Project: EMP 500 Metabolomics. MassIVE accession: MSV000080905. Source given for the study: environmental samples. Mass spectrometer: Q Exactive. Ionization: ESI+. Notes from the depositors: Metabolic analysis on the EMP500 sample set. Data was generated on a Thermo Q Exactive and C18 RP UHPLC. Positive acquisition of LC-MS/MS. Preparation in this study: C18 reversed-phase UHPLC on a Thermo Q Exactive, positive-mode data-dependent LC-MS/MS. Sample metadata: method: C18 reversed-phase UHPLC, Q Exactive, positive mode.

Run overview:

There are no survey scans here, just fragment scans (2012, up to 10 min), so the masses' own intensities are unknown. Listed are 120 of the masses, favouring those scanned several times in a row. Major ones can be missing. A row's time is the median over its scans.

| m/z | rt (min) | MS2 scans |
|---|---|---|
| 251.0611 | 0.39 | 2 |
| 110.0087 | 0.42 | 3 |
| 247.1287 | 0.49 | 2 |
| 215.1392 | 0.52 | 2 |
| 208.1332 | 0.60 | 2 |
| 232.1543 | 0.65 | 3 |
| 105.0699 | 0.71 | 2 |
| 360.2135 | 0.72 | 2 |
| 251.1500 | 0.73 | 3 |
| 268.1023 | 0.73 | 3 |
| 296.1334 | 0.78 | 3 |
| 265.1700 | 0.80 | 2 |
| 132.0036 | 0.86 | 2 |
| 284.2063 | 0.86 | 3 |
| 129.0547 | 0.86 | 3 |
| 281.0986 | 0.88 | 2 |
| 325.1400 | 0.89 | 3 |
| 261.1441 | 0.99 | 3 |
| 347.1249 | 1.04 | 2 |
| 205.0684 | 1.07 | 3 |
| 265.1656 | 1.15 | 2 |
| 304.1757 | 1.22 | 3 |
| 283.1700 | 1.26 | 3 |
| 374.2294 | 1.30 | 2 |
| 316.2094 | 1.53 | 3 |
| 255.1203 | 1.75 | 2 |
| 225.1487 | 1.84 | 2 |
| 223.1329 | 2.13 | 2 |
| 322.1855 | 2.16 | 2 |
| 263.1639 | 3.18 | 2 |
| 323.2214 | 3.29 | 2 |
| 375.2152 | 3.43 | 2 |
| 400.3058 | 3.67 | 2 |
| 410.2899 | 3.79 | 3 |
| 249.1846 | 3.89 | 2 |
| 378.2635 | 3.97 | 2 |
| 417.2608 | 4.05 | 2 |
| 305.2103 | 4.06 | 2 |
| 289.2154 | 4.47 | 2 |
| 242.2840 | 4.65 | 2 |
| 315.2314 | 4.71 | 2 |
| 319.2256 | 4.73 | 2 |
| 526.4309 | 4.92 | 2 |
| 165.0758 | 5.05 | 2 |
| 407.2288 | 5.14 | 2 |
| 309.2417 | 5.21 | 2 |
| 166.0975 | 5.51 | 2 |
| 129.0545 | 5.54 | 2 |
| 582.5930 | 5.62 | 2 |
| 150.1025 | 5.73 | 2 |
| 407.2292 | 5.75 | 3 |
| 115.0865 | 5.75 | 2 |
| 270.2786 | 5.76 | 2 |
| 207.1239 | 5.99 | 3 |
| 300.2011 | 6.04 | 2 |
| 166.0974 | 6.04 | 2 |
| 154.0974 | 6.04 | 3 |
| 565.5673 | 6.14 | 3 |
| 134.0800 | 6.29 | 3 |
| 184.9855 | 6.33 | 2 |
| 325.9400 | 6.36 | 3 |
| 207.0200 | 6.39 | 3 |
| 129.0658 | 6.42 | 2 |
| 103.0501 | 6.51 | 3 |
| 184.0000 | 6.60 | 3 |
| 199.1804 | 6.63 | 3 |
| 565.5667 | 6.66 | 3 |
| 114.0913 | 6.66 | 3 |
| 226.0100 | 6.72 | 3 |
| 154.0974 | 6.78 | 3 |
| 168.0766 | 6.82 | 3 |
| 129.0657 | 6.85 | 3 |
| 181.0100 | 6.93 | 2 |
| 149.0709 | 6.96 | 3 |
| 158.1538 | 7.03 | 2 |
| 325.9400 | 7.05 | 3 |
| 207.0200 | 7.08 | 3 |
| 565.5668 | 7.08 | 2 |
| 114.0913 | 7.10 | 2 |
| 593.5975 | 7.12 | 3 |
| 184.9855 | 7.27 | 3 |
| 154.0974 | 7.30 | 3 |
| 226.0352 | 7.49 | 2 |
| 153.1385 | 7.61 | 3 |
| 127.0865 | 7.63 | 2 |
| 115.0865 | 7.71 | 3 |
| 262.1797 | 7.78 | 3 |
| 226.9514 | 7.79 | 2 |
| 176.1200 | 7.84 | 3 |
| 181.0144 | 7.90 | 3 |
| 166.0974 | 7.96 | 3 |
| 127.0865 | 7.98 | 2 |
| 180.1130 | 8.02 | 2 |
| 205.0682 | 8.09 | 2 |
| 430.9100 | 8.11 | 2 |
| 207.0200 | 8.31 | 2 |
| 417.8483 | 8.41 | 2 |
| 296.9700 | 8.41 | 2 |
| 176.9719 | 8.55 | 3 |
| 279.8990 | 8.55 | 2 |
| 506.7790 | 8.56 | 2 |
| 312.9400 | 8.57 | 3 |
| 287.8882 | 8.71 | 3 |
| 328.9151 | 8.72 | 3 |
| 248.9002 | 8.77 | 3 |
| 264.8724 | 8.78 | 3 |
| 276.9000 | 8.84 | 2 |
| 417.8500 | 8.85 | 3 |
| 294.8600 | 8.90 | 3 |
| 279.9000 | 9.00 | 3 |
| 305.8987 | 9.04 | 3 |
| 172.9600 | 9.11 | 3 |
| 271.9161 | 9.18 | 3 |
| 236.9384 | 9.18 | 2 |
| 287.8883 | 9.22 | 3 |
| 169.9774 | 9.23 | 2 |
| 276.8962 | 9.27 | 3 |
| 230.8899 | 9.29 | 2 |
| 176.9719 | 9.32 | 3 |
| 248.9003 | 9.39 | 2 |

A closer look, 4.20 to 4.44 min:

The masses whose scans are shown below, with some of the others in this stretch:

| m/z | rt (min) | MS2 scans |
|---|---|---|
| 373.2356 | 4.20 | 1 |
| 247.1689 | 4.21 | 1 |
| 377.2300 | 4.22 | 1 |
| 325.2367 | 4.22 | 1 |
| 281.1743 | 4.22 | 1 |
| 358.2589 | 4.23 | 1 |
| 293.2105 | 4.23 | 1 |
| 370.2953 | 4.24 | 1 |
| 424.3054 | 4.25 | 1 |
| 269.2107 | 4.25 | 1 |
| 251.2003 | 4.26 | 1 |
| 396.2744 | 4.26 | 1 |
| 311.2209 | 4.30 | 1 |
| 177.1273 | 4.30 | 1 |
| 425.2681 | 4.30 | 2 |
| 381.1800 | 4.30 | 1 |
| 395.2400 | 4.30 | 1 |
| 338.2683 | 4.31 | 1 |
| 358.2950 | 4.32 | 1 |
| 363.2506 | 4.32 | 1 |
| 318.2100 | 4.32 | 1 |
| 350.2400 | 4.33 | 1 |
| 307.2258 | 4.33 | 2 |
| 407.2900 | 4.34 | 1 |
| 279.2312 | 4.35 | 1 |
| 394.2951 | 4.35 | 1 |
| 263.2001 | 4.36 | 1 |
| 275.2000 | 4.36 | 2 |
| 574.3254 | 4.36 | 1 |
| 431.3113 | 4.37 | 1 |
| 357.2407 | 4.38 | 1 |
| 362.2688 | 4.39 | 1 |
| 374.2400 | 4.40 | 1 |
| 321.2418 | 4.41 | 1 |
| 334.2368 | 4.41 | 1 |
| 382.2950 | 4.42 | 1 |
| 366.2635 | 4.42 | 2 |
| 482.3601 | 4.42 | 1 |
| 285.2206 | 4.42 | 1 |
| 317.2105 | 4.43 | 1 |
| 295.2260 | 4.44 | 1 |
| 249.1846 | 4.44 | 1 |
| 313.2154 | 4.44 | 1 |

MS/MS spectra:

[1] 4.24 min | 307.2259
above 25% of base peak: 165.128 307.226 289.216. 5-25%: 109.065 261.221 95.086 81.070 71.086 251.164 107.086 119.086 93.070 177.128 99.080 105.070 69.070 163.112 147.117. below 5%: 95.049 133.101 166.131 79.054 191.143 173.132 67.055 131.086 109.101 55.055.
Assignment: Ion formula C19H31O3+; adduct and structure open. (p = 1.00).
Peak formulas, by exact mass: 55.055 C4H7+; 67.055 C5H7+; 69.070 C5H9+; 71.086 C5H11+; 79.054 C6H7+; 81.070 C6H9+; 93.070 C7H9+; 95.049 C6H7O+; 95.086 C7H11+; 99.080 C6H11O+; 105.070 C8H9+; 107.086 C8H11+; 109.065 C7H9O+; 109.101 C8H13+; 119.086 C9H11+; 131.086 C10H11+; 133.101 C10H13+; 147.117 C11H15+; 163.112 C11H15O+; 165.128 C11H17O+; 173.132 C13H17+; 177.128 C12H17O+; 191.143 C13H19O+; 251.164 C15H23O3+ loss of C4H8; 261.221 C18H29O+ loss of CH2O2; 289.216 C19H29O2+ loss of H2O; 307.226 C19H31O3+ (precursor)

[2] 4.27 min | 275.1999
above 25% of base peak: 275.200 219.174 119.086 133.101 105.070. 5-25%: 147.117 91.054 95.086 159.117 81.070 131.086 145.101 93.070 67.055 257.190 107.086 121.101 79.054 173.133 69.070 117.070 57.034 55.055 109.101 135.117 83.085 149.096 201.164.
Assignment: Ion formula C18H27O2+; adduct and structure open. (p = 1.00). Likely class: Fatty Acyls.
Peak formulas, by exact mass: 55.055 C4H7+; 57.034 C3H5O+; 67.055 C5H7+; 69.070 C5H9+; 79.054 C6H7+; 81.070 C6H9+; 83.085 C6H11+; 91.054 C7H7+; 93.070 C7H9+; 95.086 C7H11+; 105.070 C8H9+; 107.086 C8H11+; 109.101 C8H13+; 117.070 C9H9+; 119.086 C9H11+; 121.101 C9H13+; 131.086 C10H11+; 133.101 C10H13+; 135.117 C10H15+; 145.101 C11H13+; 147.117 C11H15+; 149.096 C10H13O+; 159.117 C12H15+; 173.133 C13H17+; 201.164 C15H21+ loss of C3H6O2; 219.174 C15H23O+ loss of C3H4O; 257.190 C18H25O+ loss of H2O; 275.200 C18H27O2+ (precursor)

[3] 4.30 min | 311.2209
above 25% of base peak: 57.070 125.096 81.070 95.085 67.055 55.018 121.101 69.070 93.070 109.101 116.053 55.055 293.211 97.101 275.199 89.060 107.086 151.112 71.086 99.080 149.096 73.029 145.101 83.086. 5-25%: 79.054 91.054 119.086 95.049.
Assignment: Ion formula C18H31O4+; adduct and structure open. (p = 1.00).
Peak formulas, by exact mass: 55.018 C3H3O+; 55.055 C4H7+; 57.070 C4H9+; 67.055 C5H7+; 69.070 C5H9+; 71.086 C5H11+; 73.029 C3H5O2+; 79.054 C6H7+; 81.070 C6H9+; 83.086 C6H11+; 91.054 C7H7+; 93.070 C7H9+; 95.049 C6H7O+; 95.085 C7H11+; 97.101 C7H13+; 99.080 C6H11O+; 107.086 C8H11+; 109.101 C8H13+; 119.086 C9H11+; 121.101 C9H13+; 125.096 C8H13O+; 145.101 C11H13+; 149.096 C10H13O+; 151.112 C10H15O+; 275.199 C18H27O2+ loss of 2 H2O; 293.211 C18H29O3+ loss of H2O

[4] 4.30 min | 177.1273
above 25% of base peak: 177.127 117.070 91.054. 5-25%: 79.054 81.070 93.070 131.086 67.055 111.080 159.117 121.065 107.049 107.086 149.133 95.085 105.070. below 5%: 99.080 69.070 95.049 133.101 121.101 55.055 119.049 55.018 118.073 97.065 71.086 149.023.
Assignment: Ion formula C12H17O+; adduct and structure open. (p = 1.00).
Peak formulas, by exact mass: 55.018 C3H3O+; 55.055 C4H7+; 67.055 C5H7+; 69.070 C5H9+; 71.086 C5H11+; 79.054 C6H7+ loss of C6H10O; 81.070 C6H9+ loss of C6H8O; 91.054 C7H7+ loss of C5H10O; 93.070 C7H9+ loss of C5H8O; 95.049 C6H7O+ loss of C6H10; 95.085 C7H11+ loss of C5H6O; 97.065 C6H9O+ loss of C6H8; 99.080 C6H11O+ loss of C6H6; 105.070 C8H9+ loss of C4H8O; 107.049 C7H7O+ loss of C5H10; 107.086 C8H11+ loss of C4H6O; 111.080 C7H11O+ loss of C5H6; 117.070 C9H9+ loss of C3H8O; 119.049 C8H7O+ loss of C4H10; 121.065 C8H9O+ loss of C4H8; 121.101 C9H13+ loss of C3H4O; 131.086 C10H11+ loss of C2H6O; 133.101 C10H13+ loss of C2H4O; 149.133 C11H17+ loss of CO; 159.117 C12H15+ loss of H2O; 177.127 C12H17O+ (precursor)

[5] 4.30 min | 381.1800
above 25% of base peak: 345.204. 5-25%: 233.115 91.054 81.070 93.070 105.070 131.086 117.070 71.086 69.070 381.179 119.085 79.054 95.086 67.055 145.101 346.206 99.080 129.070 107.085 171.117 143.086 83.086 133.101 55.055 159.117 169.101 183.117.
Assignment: Losses from the precursor: HCl to 345.204. By mass alone: 171.117 C13H15+, 169.101 C13H13+, 159.117 C12H15+, 145.101 C11H13+, 143.086 C11H11+, 133.101 C10H13+, 131.086 C10H11+, 129.070 C10H9+, 119.085 C9H11+, 117.070 C9H9+, 107.085 C8H11+, 105.070 C8H9+, 95.086 C7H11+, 93.070 C7H9+, 91.054 C7H7+, 83.086 C6H11+, 81.070 C6H9+, 79.054 C6H7+, 71.086 C5H11+, 69.070 C5H9+, 67.055 C5H7+, 55.055 C4H7+. Often a marker: 91.054 (benzyl or tropylium); isomers are possible.

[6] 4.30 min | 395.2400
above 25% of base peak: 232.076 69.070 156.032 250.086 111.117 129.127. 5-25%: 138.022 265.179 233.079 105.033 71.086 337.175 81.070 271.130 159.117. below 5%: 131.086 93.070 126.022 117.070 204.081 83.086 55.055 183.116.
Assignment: By mass alone: 159.117 C12H15+, 111.117 C8H15+, 81.070 C6H9+, 71.086 C5H11+, 69.070 C5H9+.

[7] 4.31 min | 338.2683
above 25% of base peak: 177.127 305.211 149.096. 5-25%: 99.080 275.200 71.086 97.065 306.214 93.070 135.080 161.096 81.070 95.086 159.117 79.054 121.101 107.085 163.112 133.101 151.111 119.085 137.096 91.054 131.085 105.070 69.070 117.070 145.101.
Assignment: C20H36NO3+; most likely C20H32O3 as [M+NH4]+. No structure assigned. (p = 0.85).
Peak formulas, by exact mass: 69.070 C5H9+; 71.086 C5H11+; 79.054 C6H7+; 81.070 C6H9+; 91.054 C7H7+; 93.070 C7H9+; 95.086 C7H11+; 97.065 C6H9O+; 99.080 C6H11O+; 105.070 C8H9+; 107.085 C8H11+; 117.070 C9H9+; 119.085 C9H11+; 121.101 C9H13+; 131.085 C10H11+; 133.101 C10H13+; 135.080 C9H11O+; 137.096 C9H13O+; 145.101 C11H13+; 149.096 C10H13O+; 151.111 C10H15O+; 159.117 C12H15+; 161.096 C11H13O+; 163.112 C11H15O+; 177.127 C12H17O+; 275.200 C18H27O2+

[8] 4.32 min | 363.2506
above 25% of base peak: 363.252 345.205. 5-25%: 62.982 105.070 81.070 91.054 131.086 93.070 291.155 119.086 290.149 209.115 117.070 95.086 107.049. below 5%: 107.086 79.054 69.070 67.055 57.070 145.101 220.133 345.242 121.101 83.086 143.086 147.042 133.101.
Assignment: Ion formula C22H35O4+; adduct and structure open. A better scan would help confirm this. (p = 0.95).
Peak formulas, by exact mass: 57.070 C4H9+; 67.055 C5H7+; 69.070 C5H9+; 79.054 C6H7+; 81.070 C6H9+; 83.086 C6H11+; 91.054 C7H7+; 93.070 C7H9+; 95.086 C7H11+; 105.070 C8H9+; 107.049 C7H7O+; 107.086 C8H11+; 117.070 C9H9+; 119.086 C9H11+; 121.101 C9H13+; 131.086 C10H11+; 133.101 C10H13+; 143.086 C11H11+; 145.101 C11H13+; 345.242 C22H33O3+ loss of H2O; 363.252 C22H35O4+ (precursor)

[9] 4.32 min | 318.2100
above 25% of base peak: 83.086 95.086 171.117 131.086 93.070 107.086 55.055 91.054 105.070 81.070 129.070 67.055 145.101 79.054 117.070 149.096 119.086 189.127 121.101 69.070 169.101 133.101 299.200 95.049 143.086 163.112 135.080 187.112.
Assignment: Ion formula probably C12H32NO8+. This ion alone may not settle the call. (p = 0.70).
Peak formulas, by exact mass: 55.055 C4H7+; 67.055 C5H7+; 69.070 C5H9+; 79.054 C6H7+; 81.070 C6H9+; 83.086 C6H11+; 91.054 C7H7+; 93.070 C7H9+; 95.049 C6H7O+; 95.086 C7H11+; 105.070 C8H9+; 107.086 C8H11+; 117.070 C9H9+; 119.086 C9H11+; 121.101 C9H13+; 129.070 C10H9+; 131.086 C10H11+; 133.101 C10H13+; 135.080 C9H11O+; 143.086 C11H11+; 145.101 C11H13+; 149.096 C10H13O+; 163.112 C11H15O+

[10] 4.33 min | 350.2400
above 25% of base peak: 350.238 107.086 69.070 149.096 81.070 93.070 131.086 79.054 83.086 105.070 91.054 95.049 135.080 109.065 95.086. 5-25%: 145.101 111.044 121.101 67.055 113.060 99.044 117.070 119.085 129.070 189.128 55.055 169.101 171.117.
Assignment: Ion formula probably C21H33O4+. The selected precursor is its M+1 isotope peak. (p = 0.86)

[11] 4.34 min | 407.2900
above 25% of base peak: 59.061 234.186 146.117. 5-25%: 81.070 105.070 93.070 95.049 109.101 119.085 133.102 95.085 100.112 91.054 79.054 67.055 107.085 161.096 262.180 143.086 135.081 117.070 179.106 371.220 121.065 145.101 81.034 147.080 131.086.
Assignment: Ion formula C23H39N2O4+; adduct and structure open. This ion alone may not settle the call. (p = 0.93).
Peak formulas, by exact mass: 59.061 C2H7N2+; 67.055 C5H7+; 79.054 C6H7+; 81.034 C5H5O+; 81.070 C6H9+; 91.054 C7H7+; 93.070 C7H9+; 95.049 C6H7O+; 95.085 C7H11+; 100.112 C6H14N+; 105.070 C8H9+; 107.085 C8H11+; 109.101 C8H13+; 117.070 C9H9+; 119.085 C9H11+; 121.065 C8H9O+; 131.086 C10H11+; 133.102 C10H13+; 135.081 C9H11O+; 143.086 C11H11+; 145.101 C11H13+; 146.117 C7H16NO2+; 147.080 C10H11O+; 161.096 C11H13O+; 179.106 C11H15O2+; 234.186 C15H24NO+; 262.180 C16H24NO2+

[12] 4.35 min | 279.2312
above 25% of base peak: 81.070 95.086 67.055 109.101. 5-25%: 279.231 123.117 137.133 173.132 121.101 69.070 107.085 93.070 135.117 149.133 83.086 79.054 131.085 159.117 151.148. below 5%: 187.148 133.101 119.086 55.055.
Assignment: Ion formula C18H31O2+; adduct and structure open. (p = 1.00). Likely class: Fatty Acyls.
Peak formulas, by exact mass: 55.055 C4H7+; 67.055 C5H7+; 69.070 C5H9+; 79.054 C6H7+; 81.070 C6H9+; 83.086 C6H11+; 93.070 C7H9+; 95.086 C7H11+; 107.085 C8H11+; 109.101 C8H13+; 119.086 C9H11+; 121.101 C9H13+; 123.117 C9H15+; 131.085 C10H11+; 133.101 C10H13+; 135.117 C10H15+; 137.133 C10H17+; 149.133 C11H17+; 151.148 C11H19+; 279.231 C18H31O2+ (precursor)

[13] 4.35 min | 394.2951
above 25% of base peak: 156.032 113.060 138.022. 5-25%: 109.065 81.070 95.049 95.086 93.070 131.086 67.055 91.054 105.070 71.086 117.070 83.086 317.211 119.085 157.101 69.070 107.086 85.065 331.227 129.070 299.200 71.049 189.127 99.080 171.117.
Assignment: C23H40NO4+; most likely C23H36O4 as [M+NH4]+. No structure assigned. A better scan would help confirm this. (p = 0.81).
Peak formulas, by exact mass: 67.055 C5H7+; 69.070 C5H9+; 71.049 C4H7O+; 71.086 C5H11+; 81.070 C6H9+; 83.086 C6H11+; 85.065 C5H9O+; 91.054 C7H7+; 93.070 C7H9+; 95.049 C6H7O+; 95.086 C7H11+; 99.080 C6H11O+; 105.070 C8H9+; 107.086 C8H11+; 109.065 C7H9O+; 113.060 C6H9O2+; 117.070 C9H9+; 119.085 C9H11+; 129.070 C10H9+; 131.086 C10H11+; 157.101 C12H13+; 171.117 C13H15+; 189.127 C13H17O+; 299.200 C20H27O2+; 317.211 C20H29O3+; 331.227 C21H31O3+

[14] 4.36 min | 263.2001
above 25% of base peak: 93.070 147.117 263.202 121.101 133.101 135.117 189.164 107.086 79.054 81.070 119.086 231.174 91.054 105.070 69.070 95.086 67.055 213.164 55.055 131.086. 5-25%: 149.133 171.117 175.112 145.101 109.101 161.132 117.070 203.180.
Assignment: Ion formula C17H27O2+; adduct and structure open. (p = 1.00).
Peak formulas, by exact mass: 55.055 C4H7+; 67.055 C5H7+; 69.070 C5H9+; 79.054 C6H7+; 81.070 C6H9+; 91.054 C7H7+; 93.070 C7H9+; 95.086 C7H11+; 105.070 C8H9+; 107.086 C8H11+; 109.101 C8H13+; 117.070 C9H9+; 119.086 C9H11+; 121.101 C9H13+; 131.086 C10H11+; 133.101 C10H13+; 135.117 C10H15+; 145.101 C11H13+; 147.117 C11H15+; 149.133 C11H17+; 161.132 C12H17+; 175.112 C12H15O+ loss of C5H12O; 189.164 C14H21+ loss of C3H6O2; 203.180 C15H23+ loss of C2H4O2; 213.164 C16H21+; 231.174 C16H23O+ loss of CH4O; 263.202 C17H27O2+ (precursor)

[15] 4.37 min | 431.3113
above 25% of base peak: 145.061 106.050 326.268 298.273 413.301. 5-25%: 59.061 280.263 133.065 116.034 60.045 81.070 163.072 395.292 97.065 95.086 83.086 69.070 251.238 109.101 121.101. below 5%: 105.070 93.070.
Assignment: C22H43N2O6+; most likely C22H42N2O6 as [M+H]+. No structure assigned. (p = 0.96).
Peak formulas, by exact mass: 59.061 C2H7N2+; 60.045 C2H6NO+; 69.070 C5H9+; 81.070 C6H9+; 83.086 C6H11+; 93.070 C7H9+; 95.086 C7H11+; 97.065 C6H9O+; 105.070 C8H9+; 106.050 C3H8NO3+; 109.101 C8H13+; 116.034 C4H6NO3+; 121.101 C9H13+; 133.065 C9H9O+; 145.061 C5H9N2O3+; 163.072 C5H11N2O4+; 251.238 C17H31O+; 280.263 C18H34NO+; 298.273 C18H36NO2+; 326.268 C19H36NO3+; 395.292 C22H39N2O4+ loss of 2 H2O; 413.301 C22H41N2O5+ loss of H2O

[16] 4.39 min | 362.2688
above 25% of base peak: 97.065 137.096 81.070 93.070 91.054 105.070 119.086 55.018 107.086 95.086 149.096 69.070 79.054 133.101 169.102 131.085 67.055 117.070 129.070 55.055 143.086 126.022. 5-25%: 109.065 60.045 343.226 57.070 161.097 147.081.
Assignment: Ion formula C22H36NO3+; adduct and structure open. (p = 1.00).
Peak formulas, by exact mass: 55.018 C3H3O+; 55.055 C4H7+; 57.070 C4H9+; 67.055 C5H7+; 69.070 C5H9+; 79.054 C6H7+; 81.070 C6H9+; 91.054 C7H7+; 93.070 C7H9+; 95.086 C7H11+; 97.065 C6H9O+; 105.070 C8H9+; 107.086 C8H11+; 109.065 C7H9O+; 117.070 C9H9+; 119.086 C9H11+; 129.070 C10H9+; 131.085 C10H11+; 133.101 C10H13+; 137.096 C9H13O+; 143.086 C11H11+; 147.081 C10H11O+; 149.096 C10H13O+; 161.097 C11H13O+; 169.102 C13H13+

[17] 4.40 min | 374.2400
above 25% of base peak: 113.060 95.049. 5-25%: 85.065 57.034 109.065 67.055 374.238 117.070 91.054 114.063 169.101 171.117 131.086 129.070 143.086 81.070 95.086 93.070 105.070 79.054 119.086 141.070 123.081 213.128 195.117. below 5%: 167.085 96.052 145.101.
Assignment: By mass alone: 171.117 C13H15+, 169.101 C13H13+, 143.086 C11H11+, 141.070 C11H9+, 131.086 C10H11+, 129.070 C10H9+, 119.086 C9H11+, 117.070 C9H9+, 105.070 C8H9+, 95.086 C7H11+, 93.070 C7H9+, 91.054 C7H7+, 81.070 C6H9+, 79.054 C6H7+, 67.055 C5H7+, 57.034 C3H5O+.

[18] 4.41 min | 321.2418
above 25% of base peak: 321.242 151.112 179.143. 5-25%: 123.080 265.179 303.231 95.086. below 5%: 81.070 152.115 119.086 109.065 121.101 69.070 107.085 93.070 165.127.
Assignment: Ion formula C20H33O3+; adduct and structure open. (p = 1.00).
Peak formulas, by exact mass: 69.070 C5H9+; 81.070 C6H9+; 93.070 C7H9+; 95.086 C7H11+; 107.085 C8H11+; 109.065 C7H9O+; 119.086 C9H11+; 121.101 C9H13+; 123.080 C8H11O+; 151.112 C10H15O+; 165.127 C11H17O+; 179.143 C12H19O+; 265.179 C16H25O3+ loss of C4H8; 303.231 C20H31O2+ loss of H2O; 321.242 C20H33O3+ (precursor)

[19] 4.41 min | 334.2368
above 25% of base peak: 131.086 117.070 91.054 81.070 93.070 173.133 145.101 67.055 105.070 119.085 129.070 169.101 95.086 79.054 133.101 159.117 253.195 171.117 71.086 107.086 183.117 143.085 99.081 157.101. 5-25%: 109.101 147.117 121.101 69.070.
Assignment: C20H32NO3+; most likely C20H28O3 as [M+NH4]+. No structure assigned. (p = 0.83).
Peak formulas, by exact mass: 67.055 C5H7+; 69.070 C5H9+; 71.086 C5H11+; 79.054 C6H7+; 81.070 C6H9+; 91.054 C7H7+; 93.070 C7H9+; 95.086 C7H11+; 99.081 C6H11O+; 105.070 C8H9+; 107.086 C8H11+; 109.101 C8H13+; 117.070 C9H9+; 119.085 C9H11+; 121.101 C9H13+; 129.070 C10H9+; 131.086 C10H11+; 133.101 C10H13+; 143.085 C11H11+; 145.101 C11H13+; 147.117 C11H15+; 157.101 C12H13+; 159.117 C12H15+; 169.101 C13H13+; 171.117 C13H15+; 173.133 C13H17+; 183.117 C14H15+; 253.195 C19H25+

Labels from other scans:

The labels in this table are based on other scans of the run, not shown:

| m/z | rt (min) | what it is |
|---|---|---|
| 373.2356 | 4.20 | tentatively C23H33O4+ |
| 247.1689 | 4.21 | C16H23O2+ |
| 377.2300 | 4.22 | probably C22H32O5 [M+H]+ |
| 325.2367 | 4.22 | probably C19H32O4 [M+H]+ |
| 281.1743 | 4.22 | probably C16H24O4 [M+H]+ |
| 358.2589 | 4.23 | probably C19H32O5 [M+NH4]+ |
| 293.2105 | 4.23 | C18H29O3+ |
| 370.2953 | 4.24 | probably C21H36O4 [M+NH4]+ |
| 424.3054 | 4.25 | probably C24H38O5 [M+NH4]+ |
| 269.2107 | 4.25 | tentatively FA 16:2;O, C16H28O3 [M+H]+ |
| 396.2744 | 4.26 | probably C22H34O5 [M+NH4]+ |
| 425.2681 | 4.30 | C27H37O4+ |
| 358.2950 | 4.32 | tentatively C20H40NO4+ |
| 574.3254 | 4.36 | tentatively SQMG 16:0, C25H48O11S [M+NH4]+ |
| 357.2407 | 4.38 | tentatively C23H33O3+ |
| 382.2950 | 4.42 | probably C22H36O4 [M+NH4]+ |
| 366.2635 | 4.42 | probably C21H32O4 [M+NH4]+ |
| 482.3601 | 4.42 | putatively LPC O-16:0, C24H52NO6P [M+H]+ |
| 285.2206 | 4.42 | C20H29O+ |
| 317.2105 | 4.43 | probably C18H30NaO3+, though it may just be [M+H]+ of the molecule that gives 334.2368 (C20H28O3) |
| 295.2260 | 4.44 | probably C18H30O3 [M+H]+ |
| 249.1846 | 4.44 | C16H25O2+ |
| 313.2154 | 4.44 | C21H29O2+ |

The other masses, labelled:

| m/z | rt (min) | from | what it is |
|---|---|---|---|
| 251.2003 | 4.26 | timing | probably [M+H-H2O]+ of the molecule that gives 269.2107 (tentatively FA 16:2;O) |
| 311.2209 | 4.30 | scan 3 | C18H31O4+ |
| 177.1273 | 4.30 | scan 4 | C12H17O+ |
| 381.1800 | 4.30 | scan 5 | unknown |
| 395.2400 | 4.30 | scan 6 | unknown |
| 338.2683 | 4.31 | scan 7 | probably C20H32O3 [M+NH4]+ |
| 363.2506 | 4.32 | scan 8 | probably C22H35O4+ |
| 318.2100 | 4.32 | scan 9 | tentatively C12H32NO8+ |
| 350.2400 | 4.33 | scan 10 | perhaps an isotope peak of C21H33O4+ |
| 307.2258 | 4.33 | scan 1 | C19H31O3+ |
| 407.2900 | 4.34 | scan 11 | probably C23H39N2O4+ |
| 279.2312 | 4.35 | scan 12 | C18H31O2+ |
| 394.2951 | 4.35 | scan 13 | probably C23H36O4 [M+NH4]+ |
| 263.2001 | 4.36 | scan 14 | C17H27O2+ |
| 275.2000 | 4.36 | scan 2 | C18H27O2+ |
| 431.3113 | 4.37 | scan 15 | probably C22H42N2O6 [M+H]+ |
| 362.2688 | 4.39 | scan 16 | C22H36NO3+ |
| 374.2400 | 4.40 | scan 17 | unknown |
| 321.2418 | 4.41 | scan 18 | C20H33O3+ |
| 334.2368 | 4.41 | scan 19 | probably C20H28O3 [M+NH4]+ |

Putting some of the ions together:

- At 4.25 min, 2 masses probably come from one molecule, tentatively FA 16:2;O (C16H28O3): 269.2107 [M+H]+ and 251.2003 [M+H-H2O]+.